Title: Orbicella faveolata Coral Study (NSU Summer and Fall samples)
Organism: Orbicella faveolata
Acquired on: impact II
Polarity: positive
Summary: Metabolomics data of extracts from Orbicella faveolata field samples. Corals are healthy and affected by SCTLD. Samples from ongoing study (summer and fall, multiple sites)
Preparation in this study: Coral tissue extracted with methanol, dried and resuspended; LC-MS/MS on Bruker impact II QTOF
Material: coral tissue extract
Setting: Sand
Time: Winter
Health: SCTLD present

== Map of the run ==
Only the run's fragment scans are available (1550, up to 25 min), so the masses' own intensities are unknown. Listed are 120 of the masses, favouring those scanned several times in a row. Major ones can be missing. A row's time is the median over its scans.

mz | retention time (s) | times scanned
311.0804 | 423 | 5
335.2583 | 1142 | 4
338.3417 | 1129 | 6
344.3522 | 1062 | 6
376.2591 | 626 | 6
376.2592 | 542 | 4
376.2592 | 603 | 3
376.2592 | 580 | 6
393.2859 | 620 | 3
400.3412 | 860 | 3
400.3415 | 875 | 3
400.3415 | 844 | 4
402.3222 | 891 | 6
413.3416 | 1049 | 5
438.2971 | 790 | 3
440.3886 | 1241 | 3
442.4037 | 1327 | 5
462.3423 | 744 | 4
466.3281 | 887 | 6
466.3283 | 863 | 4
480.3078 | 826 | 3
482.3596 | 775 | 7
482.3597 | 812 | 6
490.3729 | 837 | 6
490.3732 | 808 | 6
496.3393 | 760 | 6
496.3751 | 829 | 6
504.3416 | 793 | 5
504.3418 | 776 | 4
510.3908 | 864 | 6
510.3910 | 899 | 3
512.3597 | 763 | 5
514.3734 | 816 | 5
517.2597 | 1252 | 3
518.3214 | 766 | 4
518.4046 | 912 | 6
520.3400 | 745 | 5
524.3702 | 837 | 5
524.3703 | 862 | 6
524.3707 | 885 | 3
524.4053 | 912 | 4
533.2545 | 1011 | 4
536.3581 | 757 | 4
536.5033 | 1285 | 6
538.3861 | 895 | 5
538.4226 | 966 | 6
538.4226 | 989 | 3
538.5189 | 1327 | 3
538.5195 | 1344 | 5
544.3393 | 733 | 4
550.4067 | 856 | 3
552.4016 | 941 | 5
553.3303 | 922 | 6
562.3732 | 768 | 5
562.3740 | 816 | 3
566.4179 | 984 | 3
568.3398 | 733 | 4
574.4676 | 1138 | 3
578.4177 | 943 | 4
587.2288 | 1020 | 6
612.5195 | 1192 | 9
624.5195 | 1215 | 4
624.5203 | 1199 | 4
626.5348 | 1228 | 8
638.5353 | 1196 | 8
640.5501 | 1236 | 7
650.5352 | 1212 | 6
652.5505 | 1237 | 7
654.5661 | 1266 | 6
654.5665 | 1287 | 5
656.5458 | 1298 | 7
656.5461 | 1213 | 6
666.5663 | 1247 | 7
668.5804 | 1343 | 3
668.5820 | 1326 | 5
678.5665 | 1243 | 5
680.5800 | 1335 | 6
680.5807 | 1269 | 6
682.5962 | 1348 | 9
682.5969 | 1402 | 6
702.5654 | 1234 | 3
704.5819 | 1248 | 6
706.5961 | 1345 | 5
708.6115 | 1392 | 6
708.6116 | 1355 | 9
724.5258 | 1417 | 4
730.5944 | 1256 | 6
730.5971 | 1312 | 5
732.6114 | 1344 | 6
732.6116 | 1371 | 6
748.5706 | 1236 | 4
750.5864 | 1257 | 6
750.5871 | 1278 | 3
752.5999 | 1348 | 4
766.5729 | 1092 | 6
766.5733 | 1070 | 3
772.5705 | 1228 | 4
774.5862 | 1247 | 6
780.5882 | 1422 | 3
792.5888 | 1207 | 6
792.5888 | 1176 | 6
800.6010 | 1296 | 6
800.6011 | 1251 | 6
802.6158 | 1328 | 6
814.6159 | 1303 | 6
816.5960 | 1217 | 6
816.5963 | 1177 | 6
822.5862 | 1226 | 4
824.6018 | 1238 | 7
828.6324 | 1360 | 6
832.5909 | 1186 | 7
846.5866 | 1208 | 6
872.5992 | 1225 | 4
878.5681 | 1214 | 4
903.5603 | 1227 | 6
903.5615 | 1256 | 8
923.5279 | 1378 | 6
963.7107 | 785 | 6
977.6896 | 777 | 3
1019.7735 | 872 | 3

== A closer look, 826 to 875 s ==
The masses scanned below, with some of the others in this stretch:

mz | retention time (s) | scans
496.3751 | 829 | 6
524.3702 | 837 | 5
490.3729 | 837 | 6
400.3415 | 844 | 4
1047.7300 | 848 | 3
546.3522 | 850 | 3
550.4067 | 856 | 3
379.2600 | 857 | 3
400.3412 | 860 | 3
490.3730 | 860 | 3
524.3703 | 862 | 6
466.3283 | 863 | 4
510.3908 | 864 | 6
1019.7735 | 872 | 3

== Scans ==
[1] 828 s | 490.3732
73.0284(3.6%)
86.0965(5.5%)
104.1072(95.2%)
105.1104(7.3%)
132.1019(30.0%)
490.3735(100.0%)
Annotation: Likely LDGCC 16:0, CCCCCCCCCCCCCCCC(=O)OCC(O)COC(OCC[N+](C)(C)C)C(=O)[O-] or a close isomer (C26H51NO7, [M+H]+). Estimated probability 0.84.
Fragment ions: 86.0965 C5H12N+; 104.1072 C5H14NO+; 132.1019 C6H14NO2+; 490.3735 C26H52NO7+ precursor

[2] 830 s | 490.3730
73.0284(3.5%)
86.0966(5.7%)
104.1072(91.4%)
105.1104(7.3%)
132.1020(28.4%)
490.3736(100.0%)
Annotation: Likely LDGCC 16:0, CCCCCCCCCCCCCCCC(=O)OCC(O)COC(OCC[N+](C)(C)C)C(=O)[O-] or a close isomer (C26H51NO7, [M+H]+). Estimated probability 0.84.
Fragment ions: 86.0966 C5H12N+; 104.1072 C5H14NO+; 132.1020 C6H14NO2+; 490.3736 C26H52NO7+ precursor

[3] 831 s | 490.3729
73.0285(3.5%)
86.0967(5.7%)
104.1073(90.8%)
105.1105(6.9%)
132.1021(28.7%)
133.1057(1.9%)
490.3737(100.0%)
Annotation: Likely LDGCC 16:0, CCCCCCCCCCCCCCCC(=O)OCC(O)COC(OCC[N+](C)(C)C)C(=O)[O-] or a close isomer (C26H51NO7, [M+H]+). Estimated probability 0.84.
Fragment ions: 86.0967 C5H12N+; 104.1073 C5H14NO+; 132.1021 C6H14NO2+; 490.3737 C26H52NO7+ precursor

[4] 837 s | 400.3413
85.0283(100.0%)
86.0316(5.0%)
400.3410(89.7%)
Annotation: Composition C23H46NO4+; not identified further. Estimated probability 1.00. Class: Fatty Acyls.
Fragment ions: 85.0283 C4H5O2+; 400.3410 C23H46NO4+ precursor

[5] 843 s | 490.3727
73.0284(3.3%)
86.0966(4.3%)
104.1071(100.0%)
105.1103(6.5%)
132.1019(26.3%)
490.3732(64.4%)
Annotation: Likely LDGCC 16:0, CCCCCCCCCCCCCCCC(=O)OCC(O)COC(OCC[N+](C)(C)C)C(=O)[O-] or a close isomer (C26H51NO7, [M+H]+). Estimated probability 0.84.
Fragment ions: 86.0966 C5H12N+; 104.1071 C5H14NO+; 132.1019 C6H14NO2+; 490.3732 C26H52NO7+ precursor

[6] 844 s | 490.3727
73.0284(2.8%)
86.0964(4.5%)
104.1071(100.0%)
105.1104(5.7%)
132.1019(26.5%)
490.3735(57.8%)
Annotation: Likely LDGCC 16:0, CCCCCCCCCCCCCCCC(=O)OCC(O)COC(OCC[N+](C)(C)C)C(=O)[O-] or a close isomer (C26H51NO7, [M+H]+). Estimated probability 0.84.
Fragment ions: 86.0964 C5H12N+; 104.1071 C5H14NO+; 132.1019 C6H14NO2+; 490.3735 C26H52NO7+ precursor

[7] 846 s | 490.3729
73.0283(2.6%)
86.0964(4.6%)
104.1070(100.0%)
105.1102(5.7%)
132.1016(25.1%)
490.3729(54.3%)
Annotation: Likely LDGCC 16:0, CCCCCCCCCCCCCCCC(=O)OCC(O)COC(OCC[N+](C)(C)C)C(=O)[O-] or a close isomer (C26H51NO7, [M+H]+). Estimated probability 0.84.
Fragment ions: 86.0964 C5H12N+; 104.1070 C5H14NO+; 132.1016 C6H14NO2+; 490.3729 C26H52NO7+ precursor

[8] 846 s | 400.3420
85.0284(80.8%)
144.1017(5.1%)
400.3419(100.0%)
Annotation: Composition C23H46NO4+; not identified further. Estimated probability 1.00. Class: Fatty Acyls.
Fragment ions: 85.0284 C4H5O2+; 144.1017 C7H14NO2+; 400.3419 C23H46NO4+ precursor

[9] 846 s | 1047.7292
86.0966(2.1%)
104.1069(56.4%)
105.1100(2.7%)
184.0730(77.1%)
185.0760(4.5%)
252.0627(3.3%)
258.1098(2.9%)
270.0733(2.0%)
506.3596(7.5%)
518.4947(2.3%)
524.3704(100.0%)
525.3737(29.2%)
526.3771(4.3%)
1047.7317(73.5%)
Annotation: Composition C52H109N2O14P2+; not identified further. Estimated probability 0.99.
Fragment ions: 104.1069 C5H14NO+; 506.3596 C26H53NO6P+; 1047.7317 C52H109N2O14P2+ precursor

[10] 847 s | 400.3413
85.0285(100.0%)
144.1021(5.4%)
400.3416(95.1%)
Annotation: Composition C23H46NO4+; not identified further. Estimated probability 1.00. Class: Fatty Acyls.
Fragment ions: 85.0285 C4H5O2+; 144.1021 C7H14NO2+; 400.3416 C23H46NO4+ precursor

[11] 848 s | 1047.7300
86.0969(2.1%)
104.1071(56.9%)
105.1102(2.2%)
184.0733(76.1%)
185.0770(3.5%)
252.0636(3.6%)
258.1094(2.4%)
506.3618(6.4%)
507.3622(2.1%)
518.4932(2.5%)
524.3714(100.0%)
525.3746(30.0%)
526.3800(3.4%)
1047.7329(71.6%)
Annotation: Composition C52H109N2O14P2+; not identified further. Estimated probability 0.99. Class: Glycerophospholipids.
Fragment ions: 104.1071 C5H14NO+; 1047.7329 C52H109N2O14P2+ precursor

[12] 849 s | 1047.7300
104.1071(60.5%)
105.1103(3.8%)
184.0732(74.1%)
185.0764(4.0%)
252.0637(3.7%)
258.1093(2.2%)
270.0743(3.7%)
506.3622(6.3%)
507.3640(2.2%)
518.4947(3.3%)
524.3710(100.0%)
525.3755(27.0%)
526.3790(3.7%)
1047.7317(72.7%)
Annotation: Composition C52H109N2O14P2+; not identified further. Estimated probability 0.99. Class: Glycerophospholipids.
Fragment ions: 104.1071 C5H14NO+; 1047.7317 C52H109N2O14P2+ precursor

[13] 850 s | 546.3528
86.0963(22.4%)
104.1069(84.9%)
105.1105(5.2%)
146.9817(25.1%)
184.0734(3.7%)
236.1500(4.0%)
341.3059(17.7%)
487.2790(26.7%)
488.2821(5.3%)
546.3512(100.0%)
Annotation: Ion C26H54NNaO7P+, likely [M+Na]+ of C26H54NO7P; structure open. Estimated probability 0.97. Class: Glycerophospholipids.
Fragment ions: 86.0963 C5H12N+; 104.1069 C5H14NO+; 146.9817 C2H5NaO4P+; 341.3059 C21H41O3+; 487.2790 C23H45NaO7P+; 546.3512 C26H54NNaO7P+ precursor

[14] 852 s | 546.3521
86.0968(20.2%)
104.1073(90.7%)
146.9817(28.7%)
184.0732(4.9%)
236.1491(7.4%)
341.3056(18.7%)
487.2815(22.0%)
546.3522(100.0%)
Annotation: Ion C26H54NNaO7P+, likely [M+Na]+ of C26H54NO7P; structure open. Estimated probability 0.96. Class: Glycerophospholipids.
Fragment ions: 86.0968 C5H12N+; 104.1073 C5H14NO+; 146.9817 C2H5NaO4P+; 341.3056 C21H41O3+; 487.2815 C23H45NaO7P+; 546.3522 C26H54NNaO7P+ precursor

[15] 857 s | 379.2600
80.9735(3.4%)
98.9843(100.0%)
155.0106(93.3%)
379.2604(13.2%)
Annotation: Ion C19H40O5P+, likely [M+H]+ of C19H39O5P; structure open. Estimated probability 0.81.
Fragment ions: 98.9843 H4O4P+; 155.0106 C3H8O5P+; 379.2604 C19H40O5P+ precursor
Possible structures for C19H39O5P [M+H]+ (probability): 12% 2-dioctoxyphosphorylpropanoic acid, CCCCCCCCOP(=O)(OCCCCCCCC)C(C)C(=O)O; 9% CCCCCCCCCCCCCCCCOCC1COP(=O)(O)O1; 7% 2-hexyldecyl oxiran-2-ylmethyl hydrogen phosphate, CCCCCCCCC(CCCCCC)COP(=O)(O)OCC1CO1; 6% hexadecyl oxiran-2-ylmethyl hydrogen phosphate, CCCCCCCCCCCCCCCCOP(=O)(O)OCC1CO1; 4% dodecyl 2-diethoxyphosphorylpropanoate, CCCCCCCCCCCCOC(=O)C(C)P(=O)(OCC)OCC; 62% something else

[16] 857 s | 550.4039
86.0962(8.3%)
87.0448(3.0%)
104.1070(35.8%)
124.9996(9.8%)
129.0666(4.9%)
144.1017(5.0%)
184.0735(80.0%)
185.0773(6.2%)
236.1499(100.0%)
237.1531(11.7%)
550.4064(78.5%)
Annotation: Small ions: 104.1070 C5H14NO+, 86.0962 C5H12N+. Commonly read as 104.1070 (choline), though other structures fit.

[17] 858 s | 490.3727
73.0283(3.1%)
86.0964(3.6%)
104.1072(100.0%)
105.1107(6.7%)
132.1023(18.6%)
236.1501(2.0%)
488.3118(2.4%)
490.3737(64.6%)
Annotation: Likely LDGCC 16:0, CCCCCCCCCCCCCCCC(=O)OCC(O)COC(OCC[N+](C)(C)C)C(=O)[O-] or a close isomer (C26H51NO7, [M+H]+). Estimated probability 0.84.
Fragment ions: 104.1072 C5H14NO+; 132.1023 C6H14NO2+; 490.3737 C26H52NO7+ precursor

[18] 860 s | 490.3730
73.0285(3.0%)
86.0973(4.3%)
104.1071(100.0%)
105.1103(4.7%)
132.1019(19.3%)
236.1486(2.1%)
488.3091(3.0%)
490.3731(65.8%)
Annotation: Likely LDGCC 16:0, CCCCCCCCCCCCCCCC(=O)OCC(O)COC(OCC[N+](C)(C)C)C(=O)[O-] or a close isomer (C26H51NO7, [M+H]+). Estimated probability 0.84.
Fragment ions: 86.0973 C5H12N+; 104.1071 C5H14NO+; 132.1019 C6H14NO2+; 490.3731 C26H52NO7+ precursor

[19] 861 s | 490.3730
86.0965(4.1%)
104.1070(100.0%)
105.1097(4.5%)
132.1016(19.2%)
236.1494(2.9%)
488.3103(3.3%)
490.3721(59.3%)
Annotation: Likely LDGCC 16:0, CCCCCCCCCCCCCCCC(=O)OCC(O)COC(OCC[N+](C)(C)C)C(=O)[O-] or a close isomer (C26H51NO7, [M+H]+). Estimated probability 0.84.
Fragment ions: 86.0965 C5H12N+; 104.1070 C5H14NO+; 132.1016 C6H14NO2+; 490.3721 C26H52NO7+ precursor

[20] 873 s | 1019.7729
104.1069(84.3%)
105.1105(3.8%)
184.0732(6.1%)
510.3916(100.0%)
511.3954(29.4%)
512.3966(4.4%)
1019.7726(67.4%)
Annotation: Tentative composition C52H113N2O12P2+. Estimated probability 0.87.
Fragment ions: 104.1069 C5H14NO+; 510.3916 C26H57NO6P+; 1019.7726 C52H113N2O12P2+ precursor

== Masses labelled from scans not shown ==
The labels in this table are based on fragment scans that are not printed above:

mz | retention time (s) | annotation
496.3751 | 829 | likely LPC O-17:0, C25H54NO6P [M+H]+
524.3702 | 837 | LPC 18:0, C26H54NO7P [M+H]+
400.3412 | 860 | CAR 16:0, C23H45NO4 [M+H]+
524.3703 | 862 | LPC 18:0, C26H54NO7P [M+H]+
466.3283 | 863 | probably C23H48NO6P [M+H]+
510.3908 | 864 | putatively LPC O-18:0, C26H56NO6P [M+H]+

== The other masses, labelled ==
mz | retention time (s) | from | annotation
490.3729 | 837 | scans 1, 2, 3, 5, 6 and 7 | likely LDGCC 16:0 or an isomer, C26H51NO7 [M+H]+
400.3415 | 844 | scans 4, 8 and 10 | C23H46NO4+
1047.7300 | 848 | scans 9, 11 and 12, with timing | probably [2M+H]+ of the molecule that gives 546.3522 (C26H54NO7P)
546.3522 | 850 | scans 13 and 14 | probably C26H54NO7P [M+Na]+
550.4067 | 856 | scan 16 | unassigned
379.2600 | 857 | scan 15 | probably C19H39O5P [M+H]+
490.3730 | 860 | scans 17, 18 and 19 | likely LDGCC 16:0 or an isomer, C26H51NO7 [M+H]+
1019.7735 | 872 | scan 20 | tentatively C52H113N2O12P2+

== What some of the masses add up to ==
- At 850 s, 2 masses probably come from one molecule, C26H54NO7P: 546.3522 [M+Na]+ and 1047.7300 [2M+H]+.